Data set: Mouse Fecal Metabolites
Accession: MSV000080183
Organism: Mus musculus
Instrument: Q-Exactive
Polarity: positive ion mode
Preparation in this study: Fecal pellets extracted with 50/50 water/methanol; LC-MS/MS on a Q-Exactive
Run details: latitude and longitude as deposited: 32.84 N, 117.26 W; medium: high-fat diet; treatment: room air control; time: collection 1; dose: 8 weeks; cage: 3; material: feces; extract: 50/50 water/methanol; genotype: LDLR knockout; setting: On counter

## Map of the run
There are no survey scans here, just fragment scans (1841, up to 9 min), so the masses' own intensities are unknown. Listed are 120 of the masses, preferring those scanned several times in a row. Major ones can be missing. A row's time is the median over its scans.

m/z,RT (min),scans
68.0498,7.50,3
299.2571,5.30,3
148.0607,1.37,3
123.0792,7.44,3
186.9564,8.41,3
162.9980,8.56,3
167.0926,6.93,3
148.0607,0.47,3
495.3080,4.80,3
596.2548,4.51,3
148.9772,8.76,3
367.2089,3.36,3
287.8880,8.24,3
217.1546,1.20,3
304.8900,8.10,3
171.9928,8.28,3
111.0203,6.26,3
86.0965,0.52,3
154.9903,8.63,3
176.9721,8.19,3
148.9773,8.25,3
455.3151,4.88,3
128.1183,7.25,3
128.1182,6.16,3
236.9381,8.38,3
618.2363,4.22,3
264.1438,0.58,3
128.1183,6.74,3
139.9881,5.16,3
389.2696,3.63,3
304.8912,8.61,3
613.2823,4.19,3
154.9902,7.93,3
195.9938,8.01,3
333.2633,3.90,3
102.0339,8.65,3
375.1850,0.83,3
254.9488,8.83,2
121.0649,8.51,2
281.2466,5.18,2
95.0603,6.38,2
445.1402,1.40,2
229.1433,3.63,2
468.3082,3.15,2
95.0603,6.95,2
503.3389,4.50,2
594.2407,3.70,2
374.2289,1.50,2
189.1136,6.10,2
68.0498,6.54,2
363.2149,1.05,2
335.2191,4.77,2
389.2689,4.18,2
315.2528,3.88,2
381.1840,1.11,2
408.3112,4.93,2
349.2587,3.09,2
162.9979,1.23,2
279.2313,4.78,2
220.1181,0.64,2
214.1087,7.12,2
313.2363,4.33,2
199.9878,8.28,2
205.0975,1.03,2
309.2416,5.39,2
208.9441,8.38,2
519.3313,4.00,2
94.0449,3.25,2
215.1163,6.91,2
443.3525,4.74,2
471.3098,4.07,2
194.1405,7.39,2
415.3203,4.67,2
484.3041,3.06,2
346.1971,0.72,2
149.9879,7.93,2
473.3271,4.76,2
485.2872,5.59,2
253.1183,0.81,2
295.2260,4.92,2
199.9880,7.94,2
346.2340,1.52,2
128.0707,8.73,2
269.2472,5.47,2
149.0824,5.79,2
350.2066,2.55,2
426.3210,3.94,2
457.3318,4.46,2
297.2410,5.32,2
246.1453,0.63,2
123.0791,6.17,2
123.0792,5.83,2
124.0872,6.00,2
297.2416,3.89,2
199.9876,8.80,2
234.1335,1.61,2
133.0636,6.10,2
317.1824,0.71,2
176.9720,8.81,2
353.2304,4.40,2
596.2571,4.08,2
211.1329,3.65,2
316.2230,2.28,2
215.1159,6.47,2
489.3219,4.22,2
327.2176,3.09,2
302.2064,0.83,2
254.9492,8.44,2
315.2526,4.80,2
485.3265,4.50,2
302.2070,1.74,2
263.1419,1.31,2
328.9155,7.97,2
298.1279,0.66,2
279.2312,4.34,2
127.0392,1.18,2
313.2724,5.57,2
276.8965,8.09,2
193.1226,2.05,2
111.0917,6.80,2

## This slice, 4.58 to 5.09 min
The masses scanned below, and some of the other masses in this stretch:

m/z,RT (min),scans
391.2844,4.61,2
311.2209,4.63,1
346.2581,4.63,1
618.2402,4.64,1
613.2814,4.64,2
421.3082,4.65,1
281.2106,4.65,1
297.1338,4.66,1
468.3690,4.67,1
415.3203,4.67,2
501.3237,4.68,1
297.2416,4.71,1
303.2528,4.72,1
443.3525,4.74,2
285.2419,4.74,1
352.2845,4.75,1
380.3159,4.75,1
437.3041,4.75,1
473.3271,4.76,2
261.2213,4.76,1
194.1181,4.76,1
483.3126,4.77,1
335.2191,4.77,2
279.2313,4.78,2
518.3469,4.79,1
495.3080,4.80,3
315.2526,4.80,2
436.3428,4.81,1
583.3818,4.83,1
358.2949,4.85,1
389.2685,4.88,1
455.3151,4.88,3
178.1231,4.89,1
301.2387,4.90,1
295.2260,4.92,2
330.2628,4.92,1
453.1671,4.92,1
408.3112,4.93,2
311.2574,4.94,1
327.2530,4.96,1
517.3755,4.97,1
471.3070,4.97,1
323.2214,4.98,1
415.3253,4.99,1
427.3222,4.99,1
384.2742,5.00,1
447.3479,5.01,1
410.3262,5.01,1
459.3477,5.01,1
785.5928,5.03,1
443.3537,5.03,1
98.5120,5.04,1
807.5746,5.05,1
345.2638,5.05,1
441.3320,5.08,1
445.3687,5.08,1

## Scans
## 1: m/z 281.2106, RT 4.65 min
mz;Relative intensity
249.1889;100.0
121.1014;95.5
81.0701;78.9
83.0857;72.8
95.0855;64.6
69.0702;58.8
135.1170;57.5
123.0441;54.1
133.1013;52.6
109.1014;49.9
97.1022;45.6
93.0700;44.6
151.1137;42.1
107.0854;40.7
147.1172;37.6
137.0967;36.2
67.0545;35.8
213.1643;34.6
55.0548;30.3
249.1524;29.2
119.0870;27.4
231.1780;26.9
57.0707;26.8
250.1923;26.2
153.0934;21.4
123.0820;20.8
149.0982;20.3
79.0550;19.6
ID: Composition C17H29O3+; not identified further.
Peak assignments: m/z 213.1643 C16H21+; m/z 147.1172 C11H15+; m/z 137.0967 C9H13O+; m/z 135.1170 C10H15+; m/z 133.1013 C10H13+; m/z 123.0820 C8H11O+; m/z 123.0441 C7H7O2+; m/z 121.1014 C9H13+; m/z 119.0870 C9H11+; m/z 109.1014 C8H13+; m/z 107.0854 C8H11+; m/z 97.1022 C7H13+; m/z 95.0855 C7H11+; m/z 93.0700 C7H9+; m/z 83.0857 C6H11+; m/z 81.0701 C6H9+; m/z 79.0550 C6H7+; m/z 69.0702 C5H9+; m/z 67.0545 C5H7+; m/z 57.0707 C4H9+; m/z 55.0548 C4H7+

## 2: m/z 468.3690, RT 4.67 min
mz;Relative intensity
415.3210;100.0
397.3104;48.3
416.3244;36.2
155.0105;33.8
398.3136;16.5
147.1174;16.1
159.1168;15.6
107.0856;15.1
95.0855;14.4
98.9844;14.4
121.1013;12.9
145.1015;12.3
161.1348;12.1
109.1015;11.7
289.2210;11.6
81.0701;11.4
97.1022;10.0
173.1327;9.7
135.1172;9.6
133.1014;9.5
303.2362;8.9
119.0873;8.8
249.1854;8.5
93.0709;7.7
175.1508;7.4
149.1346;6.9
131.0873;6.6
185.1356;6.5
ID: Likely trihydroxycholestanoic acid, CC(CCCC(C)C1CCC2C3C(O)CC4CC(O)CCC4(C)C3CC(O)C12C)C(=O)O (C27H46O5, [M+NH4]+).
Peak assignments: m/z 415.3210 C27H43O3+; m/z 397.3104 C27H41O2+; m/z 249.1854 C16H25O2+; m/z 173.1327 C13H17+; m/z 159.1168 C12H15+; m/z 147.1174 C11H15+; m/z 145.1015 C11H13+; m/z 135.1172 C10H15+; m/z 133.1014 C10H13+; m/z 121.1013 C9H13+; m/z 109.1015 C8H13+; m/z 107.0856 C8H11+; m/z 97.1022 C7H13+; m/z 95.0855 C7H11+; m/z 93.0709 C7H9+; m/z 81.0701 C6H9+
Structure candidates for C27H46O5 [M+NH4]+, most likely first: trihydroxycholestanoic acid, CC(CCCC(C)C1CCC2C3C(O)CC4CC(O)CCC4(C)C3CC(O)C12C)C(=O)O, p=74%; CC(CCCC(C)C1CC(O)C2C3C(O)CC4CC(O)CCC4(C)C3CCC12C)C(=O)O, p=3%; not listed, p=23%

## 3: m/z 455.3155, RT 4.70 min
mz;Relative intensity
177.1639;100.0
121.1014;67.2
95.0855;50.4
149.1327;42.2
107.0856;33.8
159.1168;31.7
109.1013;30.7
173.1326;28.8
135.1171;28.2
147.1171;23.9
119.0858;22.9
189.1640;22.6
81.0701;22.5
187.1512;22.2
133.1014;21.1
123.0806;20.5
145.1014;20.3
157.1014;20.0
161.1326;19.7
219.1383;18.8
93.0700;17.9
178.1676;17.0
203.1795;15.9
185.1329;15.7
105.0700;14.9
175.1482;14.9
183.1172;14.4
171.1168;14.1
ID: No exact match. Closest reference: enoxolone, CC1(C(=O)O)CCC2(C)CCC3(C)C(=CC(=O)C4C5(C)CCC(O)C(C)(C)C5CCC43C)C2C1 ([M+H-H2O]+ 453.3363), shifted by +1.9793 (+O -CH2). That gives C29H43O4+. Treat the relationship as a lead only.
Peak assignments: m/z 219.1383 C14H19O2+; m/z 189.1640 C14H21+; m/z 185.1329 C14H17+; m/z 183.1172 C14H15+; m/z 175.1482 C13H19+; m/z 173.1326 C13H17+; m/z 171.1168 C13H15+; m/z 161.1326 C12H17+; m/z 159.1168 C12H15+; m/z 157.1014 C12H13+; m/z 149.1327 C11H17+; m/z 147.1171 C11H15+; m/z 145.1014 C11H13+; m/z 135.1171 C10H15+; m/z 133.1014 C10H13+; m/z 123.0806 C8H11O+; m/z 121.1014 C9H13+; m/z 119.0858 C9H11+; m/z 109.1013 C8H13+; m/z 107.0856 C8H11+; m/z 105.0700 C8H9+; m/z 95.0855 C7H11+; m/z 93.0700 C7H9+; m/z 81.0701 C6H9+

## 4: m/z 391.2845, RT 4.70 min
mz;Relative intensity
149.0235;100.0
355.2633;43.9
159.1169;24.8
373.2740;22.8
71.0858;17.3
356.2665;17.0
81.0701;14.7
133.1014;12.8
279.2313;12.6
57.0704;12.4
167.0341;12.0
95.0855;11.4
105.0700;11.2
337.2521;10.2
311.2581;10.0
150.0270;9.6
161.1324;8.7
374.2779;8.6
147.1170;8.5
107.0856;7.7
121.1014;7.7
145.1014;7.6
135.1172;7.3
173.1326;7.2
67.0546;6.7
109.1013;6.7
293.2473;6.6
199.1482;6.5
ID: Composition C24H39O4+; not identified further. Class: Steroids and steroid derivatives.
Peak assignments: m/z 373.2740 C24H37O3+; m/z 355.2633 C24H35O2+; m/z 337.2521 C24H33O+; m/z 311.2581 C19H35O3+; m/z 293.2473 C19H33O2+; m/z 279.2313 C18H31O2+; m/z 199.1482 C15H19+; m/z 173.1326 C13H17+; m/z 167.0341 C8H7O4+; m/z 161.1324 C12H17+; m/z 159.1169 C12H15+; m/z 149.0235 C8H5O3+; m/z 147.1170 C11H15+; m/z 145.1014 C11H13+; m/z 135.1172 C10H15+; m/z 133.1014 C10H13+; m/z 121.1014 C9H13+; m/z 109.1013 C8H13+; m/z 107.0856 C8H11+; m/z 105.0700 C8H9+; m/z 95.0855 C7H11+; m/z 81.0701 C6H9+; m/z 71.0858 C5H11+; m/z 67.0546 C5H7+; m/z 57.0704 C4H9+

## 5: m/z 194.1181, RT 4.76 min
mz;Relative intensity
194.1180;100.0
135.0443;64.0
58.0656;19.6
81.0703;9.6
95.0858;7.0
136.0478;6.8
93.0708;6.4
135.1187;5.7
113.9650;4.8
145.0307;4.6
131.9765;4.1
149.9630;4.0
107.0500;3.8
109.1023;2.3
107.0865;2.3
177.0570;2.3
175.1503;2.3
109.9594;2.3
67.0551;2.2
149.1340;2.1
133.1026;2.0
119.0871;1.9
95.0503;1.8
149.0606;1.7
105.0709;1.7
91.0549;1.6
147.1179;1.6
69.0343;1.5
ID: Composition C11H16NO2+; not identified further.
Peak assignments: m/z 194.1180 C11H16NO2+ precursor; m/z 135.0443 C8H7O2+; m/z 107.0500 C7H7O+; m/z 95.0858 C7H11+; m/z 93.0708 C7H9+; m/z 81.0703 C6H9+; m/z 58.0656 C3H8N+

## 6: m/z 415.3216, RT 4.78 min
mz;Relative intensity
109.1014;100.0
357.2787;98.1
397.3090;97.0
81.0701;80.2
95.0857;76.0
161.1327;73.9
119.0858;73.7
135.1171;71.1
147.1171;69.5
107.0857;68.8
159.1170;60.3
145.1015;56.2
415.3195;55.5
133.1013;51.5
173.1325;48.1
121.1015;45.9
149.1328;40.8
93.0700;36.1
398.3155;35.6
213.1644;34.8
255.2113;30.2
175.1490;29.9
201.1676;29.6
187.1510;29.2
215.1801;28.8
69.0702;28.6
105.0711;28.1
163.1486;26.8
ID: Elutes with scan 2, and together they fit one molecule, C27H46O5, as [M+NH4]+ there and [M+H-2H2O]+ here. The ion is then C27H43O3+.
Peak assignments: m/z 415.3195 C27H43O3+ precursor; m/z 397.3090 C27H41O2+; m/z 357.2787 C24H37O2+; m/z 255.2113 C19H27+; m/z 215.1801 C16H23+; m/z 213.1644 C16H21+; m/z 175.1490 C13H19+; m/z 173.1325 C13H17+; m/z 163.1486 C12H19+; m/z 161.1327 C12H17+; m/z 159.1170 C12H15+; m/z 149.1328 C11H17+; m/z 147.1171 C11H15+; m/z 145.1015 C11H13+; m/z 135.1171 C10H15+; m/z 133.1013 C10H13+; m/z 121.1015 C9H13+; m/z 119.0858 C9H11+; m/z 109.1014 C8H13+; m/z 107.0857 C8H11+; m/z 105.0711 C8H9+; m/z 95.0857 C7H11+; m/z 93.0700 C7H9+; m/z 81.0701 C6H9+; m/z 69.0702 C5H9+

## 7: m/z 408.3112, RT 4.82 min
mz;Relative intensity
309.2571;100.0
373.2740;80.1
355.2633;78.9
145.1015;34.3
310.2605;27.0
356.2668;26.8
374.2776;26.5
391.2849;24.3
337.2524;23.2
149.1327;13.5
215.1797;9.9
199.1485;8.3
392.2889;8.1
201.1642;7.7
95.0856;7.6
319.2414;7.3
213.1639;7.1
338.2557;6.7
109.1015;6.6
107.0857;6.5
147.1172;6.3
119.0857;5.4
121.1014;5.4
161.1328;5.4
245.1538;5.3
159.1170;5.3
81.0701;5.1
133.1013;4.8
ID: Tentative: 12-Ketolithocholic acid (C24H38O4, [M+NH4]+), CC(CCC(=O)O)C1CCC2C3CCC4CC(O)CCC4(C)C3CC(=O)C12C, or a close isomer.
Peak assignments: m/z 391.2849 C24H39O4+; m/z 373.2740 C24H37O3+; m/z 355.2633 C24H35O2+; m/z 337.2524 C24H33O+; m/z 309.2571 C23H33+; m/z 215.1797 C16H23+; m/z 213.1639 C16H21+; m/z 201.1642 C15H21+; m/z 199.1485 C15H19+; m/z 161.1328 C12H17+; m/z 159.1170 C12H15+; m/z 149.1327 C11H17+; m/z 147.1172 C11H15+; m/z 145.1015 C11H13+; m/z 133.1013 C10H13+; m/z 121.1014 C9H13+; m/z 119.0857 C9H11+; m/z 109.1015 C8H13+; m/z 107.0857 C8H11+; m/z 95.0856 C7H11+; m/z 81.0701 C6H9+

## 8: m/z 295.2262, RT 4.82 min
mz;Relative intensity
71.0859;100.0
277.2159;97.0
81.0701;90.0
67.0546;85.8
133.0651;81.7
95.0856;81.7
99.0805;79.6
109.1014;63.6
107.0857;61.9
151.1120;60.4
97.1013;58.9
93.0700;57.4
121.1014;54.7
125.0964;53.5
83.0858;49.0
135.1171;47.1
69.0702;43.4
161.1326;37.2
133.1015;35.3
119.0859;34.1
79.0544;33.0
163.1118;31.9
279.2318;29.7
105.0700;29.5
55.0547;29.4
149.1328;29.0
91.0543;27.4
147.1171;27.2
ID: Composition C18H31O3+; not identified further.
Peak assignments: m/z 277.2159 C18H29O2+; m/z 163.1118 C11H15O+; m/z 161.1326 C12H17+; m/z 151.1120 C10H15O+; m/z 149.1328 C11H17+; m/z 147.1171 C11H15+; m/z 135.1171 C10H15+; m/z 133.1015 C10H13+; m/z 133.0651 C9H9O+; m/z 125.0964 C8H13O+; m/z 121.1014 C9H13+; m/z 119.0859 C9H11+; m/z 109.1014 C8H13+; m/z 107.0857 C8H11+; m/z 105.0700 C8H9+; m/z 99.0805 C6H11O+; m/z 97.1013 C7H13+; m/z 95.0856 C7H11+; m/z 93.0700 C7H9+; m/z 91.0543 C7H7+; m/z 83.0858 C6H11+; m/z 81.0701 C6H9+; m/z 79.0544 C6H7+; m/z 71.0859 C5H11+; m/z 69.0702 C5H9+; m/z 67.0546 C5H7+; m/z 55.0547 C4H7+

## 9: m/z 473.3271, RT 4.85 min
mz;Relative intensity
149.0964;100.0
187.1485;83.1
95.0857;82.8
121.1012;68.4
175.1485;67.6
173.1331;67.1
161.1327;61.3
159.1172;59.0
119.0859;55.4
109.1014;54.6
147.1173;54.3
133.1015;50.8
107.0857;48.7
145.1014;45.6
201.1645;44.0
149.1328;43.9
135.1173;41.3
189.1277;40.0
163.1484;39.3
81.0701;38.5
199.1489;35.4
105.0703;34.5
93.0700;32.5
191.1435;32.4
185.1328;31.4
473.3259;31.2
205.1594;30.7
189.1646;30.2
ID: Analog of ilexgeninA (CC1CCC2(C(=O)O)CCC3(C)C(=CCC4C5(C)CCC(O)C(C)(C(=O)O)C5CCC43C)C2C1(C)O); mass difference -30.0106, -CH2O. That gives C29H44O5 ([M+H]+). The link is tentative.
Peak assignments: m/z 473.3259 C29H45O5+ precursor; m/z 201.1645 C15H21+; m/z 199.1489 C15H19+; m/z 191.1435 C13H19O+; m/z 189.1646 C14H21+; m/z 189.1277 C13H17O+; m/z 187.1485 C14H19+; m/z 185.1328 C14H17+; m/z 175.1485 C13H19+; m/z 173.1331 C13H17+; m/z 163.1484 C12H19+; m/z 161.1327 C12H17+; m/z 159.1172 C12H15+; m/z 149.1328 C11H17+; m/z 147.1173 C11H15+; m/z 145.1014 C11H13+; m/z 135.1173 C10H15+; m/z 133.1015 C10H13+; m/z 121.1012 C9H13+; m/z 119.0859 C9H11+; m/z 109.1014 C8H13+; m/z 107.0857 C8H11+; m/z 105.0703 C8H9+; m/z 95.0857 C7H11+; m/z 93.0700 C7H9+; m/z 81.0701 C6H9+

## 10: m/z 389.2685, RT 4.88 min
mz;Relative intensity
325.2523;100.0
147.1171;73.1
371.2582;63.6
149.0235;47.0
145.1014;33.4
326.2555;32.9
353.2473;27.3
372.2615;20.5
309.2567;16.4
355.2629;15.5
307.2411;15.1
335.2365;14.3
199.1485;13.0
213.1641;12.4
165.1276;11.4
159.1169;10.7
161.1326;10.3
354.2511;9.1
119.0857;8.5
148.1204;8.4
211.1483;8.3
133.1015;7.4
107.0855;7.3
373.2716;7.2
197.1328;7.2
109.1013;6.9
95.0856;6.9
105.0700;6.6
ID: Composition C24H37O4+; not identified further.
Peak assignments: m/z 371.2582 C24H35O3+; m/z 353.2473 C24H33O2+; m/z 335.2365 C24H31O+; m/z 325.2523 C23H33O+; m/z 309.2567 C23H33+; m/z 307.2411 C23H31+; m/z 213.1641 C16H21+; m/z 211.1483 C16H19+; m/z 199.1485 C15H19+; m/z 197.1328 C15H17+; m/z 165.1276 C11H17O+; m/z 161.1326 C12H17+; m/z 159.1169 C12H15+; m/z 149.0235 C8H5O3+; m/z 147.1171 C11H15+; m/z 145.1014 C11H13+; m/z 133.1015 C10H13+; m/z 119.0857 C9H11+; m/z 109.1013 C8H13+; m/z 107.0855 C8H11+; m/z 105.0700 C8H9+; m/z 95.0856 C7H11+

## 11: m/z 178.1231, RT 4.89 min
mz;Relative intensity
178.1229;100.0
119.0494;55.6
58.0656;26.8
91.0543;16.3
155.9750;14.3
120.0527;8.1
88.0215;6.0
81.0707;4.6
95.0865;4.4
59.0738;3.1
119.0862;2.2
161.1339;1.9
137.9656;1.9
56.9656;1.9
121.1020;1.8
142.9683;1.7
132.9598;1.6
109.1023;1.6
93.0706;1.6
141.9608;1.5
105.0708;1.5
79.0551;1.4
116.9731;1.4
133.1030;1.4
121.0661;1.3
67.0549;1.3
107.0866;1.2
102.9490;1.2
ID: Composition C11H16NO+; not identified further.
Peak assignments: m/z 178.1229 C11H16NO+ precursor; m/z 119.0494 C8H7O+; m/z 95.0865 C7H11+; m/z 91.0543 C7H7+; m/z 81.0707 C6H9+; m/z 58.0656 C3H8N+
Structure candidates for C11H16NO [M]+, most likely first: (3-formylphenyl)methyl-trimethylazanium, C[N+](C)(C)Cc1cccc(C=O)c1, p=27%; (2-formylphenyl)methyl-trimethylazanium, C[N+](C)(C)Cc1ccccc1C=O, p=27%; trimethyl(phenacyl)azanium, C[N+](C)(C)CC(=O)c1ccccc1, p=16%; (4-formylphenyl)methyl-trimethylazanium, C[N+](C)(C)Cc1ccc(C=O)cc1, p=4%; not listed, p=26%

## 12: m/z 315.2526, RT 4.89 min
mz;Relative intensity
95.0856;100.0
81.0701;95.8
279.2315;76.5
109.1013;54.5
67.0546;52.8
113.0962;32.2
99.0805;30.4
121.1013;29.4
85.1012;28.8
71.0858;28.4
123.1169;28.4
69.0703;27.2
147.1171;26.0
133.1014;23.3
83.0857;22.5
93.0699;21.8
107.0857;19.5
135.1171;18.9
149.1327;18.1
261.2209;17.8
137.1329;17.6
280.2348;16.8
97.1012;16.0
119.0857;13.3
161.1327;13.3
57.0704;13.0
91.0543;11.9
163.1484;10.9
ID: C18H35O4+; most likely C18H34O4 as [M+H]+. No structure assigned.
Peak assignments: m/z 279.2315 C18H31O2+; m/z 261.2209 C18H29O+; m/z 163.1484 C12H19+; m/z 161.1327 C12H17+; m/z 149.1327 C11H17+; m/z 147.1171 C11H15+; m/z 137.1329 C10H17+; m/z 135.1171 C10H15+; m/z 133.1014 C10H13+; m/z 123.1169 C9H15+; m/z 121.1013 C9H13+; m/z 119.0857 C9H11+; m/z 113.0962 C7H13O+; m/z 109.1013 C8H13+; m/z 107.0857 C8H11+; m/z 99.0805 C6H11O+; m/z 97.1012 C7H13+; m/z 95.0856 C7H11+; m/z 93.0699 C7H9+; m/z 91.0543 C7H7+; m/z 85.1012 C6H13+; m/z 83.0857 C6H11+; m/z 81.0701 C6H9+; m/z 71.0858 C5H11+; m/z 69.0703 C5H9+; m/z 67.0546 C5H7+; m/z 57.0704 C4H9+
Structure candidates for C18H34O4 [M+H]+, most likely first: 18-hydroxy-(9,10)-epoxy-octadecanoate, O=C(O)CCCCCCCC1OC1CCCCCCCCO, p=10%; not listed, p=90%

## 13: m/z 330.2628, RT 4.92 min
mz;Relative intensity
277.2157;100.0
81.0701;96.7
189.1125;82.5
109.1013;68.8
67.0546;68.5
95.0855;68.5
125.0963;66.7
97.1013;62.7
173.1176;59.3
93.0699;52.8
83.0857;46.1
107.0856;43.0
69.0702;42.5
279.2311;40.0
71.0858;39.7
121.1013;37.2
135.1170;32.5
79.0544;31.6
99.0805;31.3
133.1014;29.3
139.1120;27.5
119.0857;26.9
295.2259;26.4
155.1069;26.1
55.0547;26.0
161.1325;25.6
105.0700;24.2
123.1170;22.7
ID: C18H36NO4+; most likely C18H32O4 as [M+NH4]+. No structure assigned.
Peak assignments: m/z 295.2259 C18H31O3+; m/z 277.2157 C18H29O2+; m/z 189.1125 C9H17O4+; m/z 173.1176 C9H17O3+; m/z 161.1325 C12H17+; m/z 155.1069 C9H15O2+; m/z 139.1120 C9H15O+; m/z 135.1170 C10H15+; m/z 133.1014 C10H13+; m/z 125.0963 C8H13O+; m/z 123.1170 C9H15+; m/z 121.1013 C9H13+; m/z 119.0857 C9H11+; m/z 109.1013 C8H13+; m/z 107.0856 C8H11+; m/z 105.0700 C8H9+; m/z 99.0805 C6H11O+; m/z 97.1013 C7H13+; m/z 95.0855 C7H11+; m/z 93.0699 C7H9+; m/z 83.0857 C6H11+; m/z 81.0701 C6H9+; m/z 79.0544 C6H7+; m/z 71.0858 C5H11+; m/z 69.0702 C5H9+; m/z 67.0546 C5H7+; m/z 55.0547 C4H7+

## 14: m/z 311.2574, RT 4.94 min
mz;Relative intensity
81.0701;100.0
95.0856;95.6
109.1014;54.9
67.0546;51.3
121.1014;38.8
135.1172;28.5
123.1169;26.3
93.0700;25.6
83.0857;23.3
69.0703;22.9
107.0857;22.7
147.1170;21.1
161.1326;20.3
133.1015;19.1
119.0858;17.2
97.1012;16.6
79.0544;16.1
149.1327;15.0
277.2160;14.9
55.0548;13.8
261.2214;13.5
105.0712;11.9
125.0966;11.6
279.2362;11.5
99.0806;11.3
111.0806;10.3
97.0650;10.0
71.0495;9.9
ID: Composition C19H35O3+; not identified further.
Peak assignments: m/z 277.2160 C18H29O2+; m/z 261.2214 C18H29O+; m/z 161.1326 C12H17+; m/z 149.1327 C11H17+; m/z 147.1170 C11H15+; m/z 135.1172 C10H15+; m/z 133.1015 C10H13+; m/z 125.0966 C8H13O+; m/z 123.1169 C9H15+; m/z 121.1014 C9H13+; m/z 119.0858 C9H11+; m/z 111.0806 C7H11O+; m/z 109.1014 C8H13+; m/z 107.0857 C8H11+; m/z 105.0712 C8H9+; m/z 99.0806 C6H11O+; m/z 97.1012 C7H13+; m/z 97.0650 C6H9O+; m/z 95.0856 C7H11+; m/z 93.0700 C7H9+; m/z 83.0857 C6H11+; m/z 81.0701 C6H9+; m/z 79.0544 C6H7+; m/z 71.0495 C4H7O+; m/z 69.0703 C5H9+; m/z 67.0546 C5H7+; m/z 55.0548 C4H7+

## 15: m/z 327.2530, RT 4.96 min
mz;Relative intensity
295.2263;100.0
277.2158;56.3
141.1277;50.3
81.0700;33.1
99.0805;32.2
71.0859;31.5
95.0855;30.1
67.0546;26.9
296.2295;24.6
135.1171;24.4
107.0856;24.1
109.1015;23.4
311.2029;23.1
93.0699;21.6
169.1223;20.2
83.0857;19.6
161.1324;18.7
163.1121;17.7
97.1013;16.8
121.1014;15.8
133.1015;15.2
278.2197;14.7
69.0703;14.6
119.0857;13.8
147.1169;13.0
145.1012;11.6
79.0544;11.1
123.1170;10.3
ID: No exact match. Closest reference: FA 18:1;O methyl ester ([M+H-H2O]+ 295.2632), shifted by +31.9898 (+O2). That gives C19H35O4+. The scaffold is a hypothesis.
Peak assignments: m/z 295.2263 C18H31O3+; m/z 277.2158 C18H29O2+; m/z 169.1223 C10H17O2+; m/z 161.1324 C12H17+; m/z 147.1169 C11H15+; m/z 135.1171 C10H15+; m/z 133.1015 C10H13+; m/z 123.1170 C9H15+; m/z 121.1014 C9H13+; m/z 119.0857 C9H11+; m/z 109.1015 C8H13+; m/z 107.0856 C8H11+; m/z 97.1013 C7H13+; m/z 95.0855 C7H11+; m/z 93.0699 C7H9+; m/z 83.0857 C6H11+; m/z 81.0700 C6H9+; m/z 79.0544 C6H7+; m/z 71.0859 C5H11+; m/z 69.0703 C5H9+; m/z 67.0546 C5H7+

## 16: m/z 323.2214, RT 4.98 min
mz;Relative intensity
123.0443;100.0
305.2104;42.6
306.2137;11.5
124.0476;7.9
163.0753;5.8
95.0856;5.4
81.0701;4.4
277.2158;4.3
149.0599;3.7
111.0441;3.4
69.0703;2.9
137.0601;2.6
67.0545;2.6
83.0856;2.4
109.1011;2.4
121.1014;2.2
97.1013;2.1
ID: Composition C19H31O4+; not identified further.
Peak assignments: m/z 305.2104 C19H29O3+; m/z 277.2158 C18H29O2+; m/z 163.0753 C10H11O2+; m/z 123.0443 C7H7O2+; m/z 95.0856 C7H11+; m/z 81.0701 C6H9+

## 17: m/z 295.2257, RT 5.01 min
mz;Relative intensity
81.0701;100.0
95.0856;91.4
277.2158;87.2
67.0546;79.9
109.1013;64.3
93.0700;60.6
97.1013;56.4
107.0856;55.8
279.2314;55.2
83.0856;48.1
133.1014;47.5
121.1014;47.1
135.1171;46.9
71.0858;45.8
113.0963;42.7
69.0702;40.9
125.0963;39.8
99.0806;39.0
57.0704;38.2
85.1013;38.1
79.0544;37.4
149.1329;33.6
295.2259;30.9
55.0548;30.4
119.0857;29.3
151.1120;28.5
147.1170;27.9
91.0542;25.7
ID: Comes out with scan 13, and together they fit one molecule, C18H32O4, as [M+NH4]+ there and [M+H-H2O]+ here. That would make the ion C18H31O3+.
Peak assignments: m/z 295.2259 C18H31O3+ precursor; m/z 277.2158 C18H29O2+; m/z 151.1120 C10H15O+; m/z 149.1329 C11H17+; m/z 147.1170 C11H15+; m/z 135.1171 C10H15+; m/z 133.1014 C10H13+; m/z 125.0963 C8H13O+; m/z 121.1014 C9H13+; m/z 119.0857 C9H11+; m/z 113.0963 C7H13O+; m/z 109.1013 C8H13+; m/z 107.0856 C8H11+; m/z 99.0806 C6H11O+; m/z 97.1013 C7H13+; m/z 95.0856 C7H11+; m/z 93.0700 C7H9+; m/z 91.0542 C7H7+; m/z 85.1013 C6H13+; m/z 83.0856 C6H11+; m/z 81.0701 C6H9+; m/z 79.0544 C6H7+; m/z 71.0858 C5H11+; m/z 69.0702 C5H9+; m/z 67.0546 C5H7+; m/z 57.0704 C4H9+; m/z 55.0548 C4H7+

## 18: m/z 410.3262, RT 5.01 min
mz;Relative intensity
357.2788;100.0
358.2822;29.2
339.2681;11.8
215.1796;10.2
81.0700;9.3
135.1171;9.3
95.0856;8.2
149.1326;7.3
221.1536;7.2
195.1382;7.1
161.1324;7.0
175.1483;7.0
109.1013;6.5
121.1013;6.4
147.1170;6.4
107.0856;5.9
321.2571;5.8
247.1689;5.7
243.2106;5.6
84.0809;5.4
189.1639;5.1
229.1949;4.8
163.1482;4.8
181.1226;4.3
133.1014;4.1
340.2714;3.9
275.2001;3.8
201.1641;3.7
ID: Composition C24H44NO4+; not identified further. Class: Steroids and steroid derivatives.
Peak assignments: m/z 357.2788 C24H37O2+; m/z 339.2681 C24H35O+; m/z 321.2571 C24H33+; m/z 221.1536 C14H21O2+; m/z 215.1796 C16H23+; m/z 195.1382 C12H19O2+; m/z 189.1639 C14H21+; m/z 181.1226 C11H17O2+; m/z 175.1483 C13H19+; m/z 163.1482 C12H19+; m/z 161.1324 C12H17+; m/z 149.1326 C11H17+; m/z 147.1170 C11H15+; m/z 135.1171 C10H15+; m/z 133.1014 C10H13+; m/z 121.1013 C9H13+; m/z 109.1013 C8H13+; m/z 107.0856 C8H11+; m/z 95.0856 C7H11+; m/z 81.0700 C6H9+

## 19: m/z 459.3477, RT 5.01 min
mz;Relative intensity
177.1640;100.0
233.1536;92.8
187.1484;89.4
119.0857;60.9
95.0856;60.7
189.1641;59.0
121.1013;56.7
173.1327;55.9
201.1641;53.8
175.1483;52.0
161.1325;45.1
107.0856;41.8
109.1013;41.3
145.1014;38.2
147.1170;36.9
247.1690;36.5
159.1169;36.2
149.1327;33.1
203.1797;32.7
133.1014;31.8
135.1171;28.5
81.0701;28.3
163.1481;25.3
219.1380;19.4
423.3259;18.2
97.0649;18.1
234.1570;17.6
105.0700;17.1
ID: C29H47O4+; most likely C29H46O4 as [M+H]+. No structure assigned. Class: Prenol lipids.
Peak assignments: m/z 423.3259 C29H43O2+; m/z 247.1690 C16H23O2+; m/z 233.1536 C15H21O2+; m/z 219.1380 C14H19O2+; m/z 203.1797 C15H23+; m/z 201.1641 C15H21+; m/z 189.1641 C14H21+; m/z 187.1484 C14H19+; m/z 177.1640 C13H21+; m/z 175.1483 C13H19+; m/z 173.1327 C13H17+; m/z 163.1481 C12H19+; m/z 161.1325 C12H17+; m/z 159.1169 C12H15+; m/z 149.1327 C11H17+; m/z 147.1170 C11H15+; m/z 145.1014 C11H13+; m/z 135.1171 C10H15+; m/z 133.1014 C10H13+; m/z 121.1013 C9H13+; m/z 119.0857 C9H11+; m/z 109.1013 C8H13+; m/z 107.0856 C8H11+; m/z 105.0700 C8H9+; m/z 97.0649 C6H9O+; m/z 95.0856 C7H11+; m/z 81.0701 C6H9+

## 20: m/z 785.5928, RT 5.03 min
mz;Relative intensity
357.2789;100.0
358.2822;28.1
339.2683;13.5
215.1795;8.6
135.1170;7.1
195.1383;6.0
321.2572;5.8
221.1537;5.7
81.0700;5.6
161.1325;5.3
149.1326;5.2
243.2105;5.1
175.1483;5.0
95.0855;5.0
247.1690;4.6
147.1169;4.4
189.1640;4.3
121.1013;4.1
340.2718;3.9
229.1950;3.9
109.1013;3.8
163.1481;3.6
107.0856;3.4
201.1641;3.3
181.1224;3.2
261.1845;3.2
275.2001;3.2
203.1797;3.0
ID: Composition C48H81O8+; not identified further. Class: Steroids and steroid derivatives.
Peak assignments: m/z 357.2789 C24H37O2+; m/z 339.2683 C24H35O+; m/z 321.2572 C24H33+; m/z 247.1690 C16H23O2+; m/z 243.2105 C18H27+; m/z 221.1537 C14H21O2+; m/z 215.1795 C16H23+; m/z 195.1383 C12H19O2+; m/z 189.1640 C14H21+; m/z 175.1483 C13H19+; m/z 161.1325 C12H17+; m/z 149.1326 C11H17+; m/z 147.1169 C11H15+; m/z 135.1170 C10H15+; m/z 121.1013 C9H13+; m/z 95.0855 C7H11+; m/z 81.0700 C6H9+

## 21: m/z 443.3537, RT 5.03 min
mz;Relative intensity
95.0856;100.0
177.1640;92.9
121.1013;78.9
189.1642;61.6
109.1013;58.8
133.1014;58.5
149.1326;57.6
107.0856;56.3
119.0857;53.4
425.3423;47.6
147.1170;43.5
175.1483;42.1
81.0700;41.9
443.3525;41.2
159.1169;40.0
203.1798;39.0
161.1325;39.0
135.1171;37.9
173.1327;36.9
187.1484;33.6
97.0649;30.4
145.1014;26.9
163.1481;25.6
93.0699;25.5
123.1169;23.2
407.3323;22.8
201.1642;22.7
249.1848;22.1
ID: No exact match. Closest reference: 22-Hydoxy-2-hopen-1-one, CC(C)(O)C1CCC2(C)C1CCC1(C)C2CCC2C3(C)C(=O)C=CC(C)(C)C3CCC21C ([M+H]+ 441.3727), shifted by +1.9793 (+O -CH2). Ion C29H47O3+, neutral C29H46O3. Treat the relationship as a lead only.
Peak assignments: m/z 443.3525 C29H47O3+ precursor; m/z 425.3423 C29H45O2+; m/z 407.3323 C29H43O+; m/z 203.1798 C15H23+; m/z 201.1642 C15H21+; m/z 189.1642 C14H21+; m/z 187.1484 C14H19+; m/z 177.1640 C13H21+; m/z 175.1483 C13H19+; m/z 173.1327 C13H17+; m/z 163.1481 C12H19+; m/z 161.1325 C12H17+; m/z 159.1169 C12H15+; m/z 149.1326 C11H17+; m/z 147.1170 C11H15+; m/z 145.1014 C11H13+; m/z 135.1171 C10H15+; m/z 133.1014 C10H13+; m/z 123.1169 C9H15+; m/z 121.1013 C9H13+; m/z 119.0857 C9H11+; m/z 109.1013 C8H13+; m/z 107.0856 C8H11+; m/z 97.0649 C6H9O+; m/z 95.0856 C7H11+; m/z 93.0699 C7H9+; m/z 81.0700 C6H9+

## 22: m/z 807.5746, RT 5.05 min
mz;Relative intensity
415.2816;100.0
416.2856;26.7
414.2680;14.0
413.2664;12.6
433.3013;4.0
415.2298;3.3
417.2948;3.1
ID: Composition C48H80NaO8+; not identified further. Class: Steroids and steroid derivatives.

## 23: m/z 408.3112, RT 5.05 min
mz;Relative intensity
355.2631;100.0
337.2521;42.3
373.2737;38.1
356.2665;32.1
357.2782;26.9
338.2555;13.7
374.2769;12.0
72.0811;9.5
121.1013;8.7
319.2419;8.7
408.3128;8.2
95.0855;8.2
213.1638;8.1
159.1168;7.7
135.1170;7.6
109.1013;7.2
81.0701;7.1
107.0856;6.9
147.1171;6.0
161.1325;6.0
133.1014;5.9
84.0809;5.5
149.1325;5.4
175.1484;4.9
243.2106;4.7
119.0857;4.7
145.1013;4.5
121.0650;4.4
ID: Composition C24H42NO4+; not identified further. Class: Steroids and steroid derivatives.
Peak assignments: m/z 408.3128 C24H42NO4+ precursor; m/z 373.2737 C24H37O3+; m/z 355.2631 C24H35O2+; m/z 337.2521 C24H33O+; m/z 319.2419 C24H31+; m/z 243.2106 C18H27+; m/z 213.1638 C16H21+; m/z 175.1484 C13H19+; m/z 161.1325 C12H17+; m/z 159.1168 C12H15+; m/z 149.1325 C11H17+; m/z 147.1171 C11H15+; m/z 145.1013 C11H13+; m/z 135.1170 C10H15+; m/z 133.1014 C10H13+; m/z 121.1013 C9H13+; m/z 121.0650 C8H9O+; m/z 119.0857 C9H11+; m/z 109.1013 C8H13+; m/z 107.0856 C8H11+; m/z 95.0855 C7H11+; m/z 81.0701 C6H9+

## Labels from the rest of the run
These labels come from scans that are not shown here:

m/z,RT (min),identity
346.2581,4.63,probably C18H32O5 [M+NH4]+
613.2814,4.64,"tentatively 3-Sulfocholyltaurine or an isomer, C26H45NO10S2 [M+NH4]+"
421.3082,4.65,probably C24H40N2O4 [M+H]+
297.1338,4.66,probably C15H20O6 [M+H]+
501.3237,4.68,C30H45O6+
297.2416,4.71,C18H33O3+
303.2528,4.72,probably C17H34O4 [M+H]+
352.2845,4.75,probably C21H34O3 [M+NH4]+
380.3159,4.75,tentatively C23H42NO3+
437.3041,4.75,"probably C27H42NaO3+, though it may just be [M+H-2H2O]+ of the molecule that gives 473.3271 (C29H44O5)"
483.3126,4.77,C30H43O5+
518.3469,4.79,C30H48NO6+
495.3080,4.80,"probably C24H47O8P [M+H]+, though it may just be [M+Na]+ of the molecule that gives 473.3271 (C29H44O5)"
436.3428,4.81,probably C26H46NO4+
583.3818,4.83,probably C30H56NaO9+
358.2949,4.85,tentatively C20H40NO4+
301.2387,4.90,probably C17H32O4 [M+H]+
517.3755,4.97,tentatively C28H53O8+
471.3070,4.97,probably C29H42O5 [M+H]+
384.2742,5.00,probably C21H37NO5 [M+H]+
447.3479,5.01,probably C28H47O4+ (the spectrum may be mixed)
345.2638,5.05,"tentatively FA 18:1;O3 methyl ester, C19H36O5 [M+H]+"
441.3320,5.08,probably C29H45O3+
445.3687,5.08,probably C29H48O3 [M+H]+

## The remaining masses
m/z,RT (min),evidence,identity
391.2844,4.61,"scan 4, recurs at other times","C24H39O4+ (perhaps background, or a peak's tail)"
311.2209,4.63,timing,probably [M+H-H2O]+ of the molecule that gives 346.2581 (C18H32O5)
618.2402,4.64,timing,probably [M+Na]+ of the molecule that gives 613.2814 (tentatively 3-Sulfocholyltaurine or an isomer)
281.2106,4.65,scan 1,C17H29O3+
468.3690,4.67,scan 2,"likely trihydroxycholestanoic acid, C27H46O5 [M+NH4]+"
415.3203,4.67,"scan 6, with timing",probably [M+H-2H2O]+ of the molecule that gives 468.3690 (likely trihydroxycholestanoic acid)
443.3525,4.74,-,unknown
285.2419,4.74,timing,probably [M+H-H2O]+ of the molecule that gives 303.2528 (C17H34O4)
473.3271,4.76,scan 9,probably C29H44O5 [M+H]+
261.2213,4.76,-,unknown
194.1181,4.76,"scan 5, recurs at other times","C11H16NO2+ (perhaps background, or a peak's tail)"
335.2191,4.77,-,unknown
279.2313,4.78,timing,probably [M+H-2H2O]+ of the molecule that gives 315.2526 (C18H34O4)
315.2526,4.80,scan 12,probably C18H34O4 [M+H]+
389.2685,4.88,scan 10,C24H37O4+
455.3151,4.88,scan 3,C29H43O4+
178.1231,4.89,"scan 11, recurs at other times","C11H16NO+ (perhaps background, or a peak's tail)"
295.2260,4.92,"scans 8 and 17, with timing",probably [M+H-H2O]+ of the molecule that gives 330.2628 (C18H32O4)
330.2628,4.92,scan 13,probably C18H32O4 [M+NH4]+
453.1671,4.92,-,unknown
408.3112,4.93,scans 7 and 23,"tentatively 12-Ketolithocholic acid or an isomer, C24H38O4 [M+NH4]+"
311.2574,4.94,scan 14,C19H35O3+
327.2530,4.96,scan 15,C19H35O4+
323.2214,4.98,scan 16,C19H31O4+
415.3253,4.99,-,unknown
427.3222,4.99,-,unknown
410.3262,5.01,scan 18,C24H44NO4+
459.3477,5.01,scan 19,probably C29H46O4 [M+H]+
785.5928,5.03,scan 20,C48H81O8+
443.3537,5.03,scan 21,probably C29H46O3 [M+H]+
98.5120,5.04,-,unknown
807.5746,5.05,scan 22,C48H80NaO8+

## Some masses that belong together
- At 4.63 min, 2 masses probably come from one molecule, C18H32O5: 346.2581 [M+NH4]+ and 311.2209 [M+H-H2O]+.
- At 4.64 min, 2 masses probably come from one molecule, tentatively 3-Sulfocholyltaurine or an isomer (C26H45NO10S2): 613.2814 [M+NH4]+ and 618.2402 [M+Na]+.
- At 4.67 min, 2 masses probably come from one molecule, likely trihydroxycholestanoic acid (C27H46O5): 468.3690 [M+NH4]+ and 415.3203 [M+H-2H2O]+.
- At 4.72 min, 2 masses probably come from one molecule, C17H34O4: 303.2528 [M+H]+ and 285.2419 [M+H-H2O]+.
- At 4.80 min, 2 masses probably come from one molecule, C18H34O4: 315.2526 [M+H]+ and 279.2313 [M+H-2H2O]+.
- At 4.92 min, 2 masses probably come from one molecule, C18H32O4: 330.2628 [M+NH4]+ and 295.2260 [M+H-H2O]+.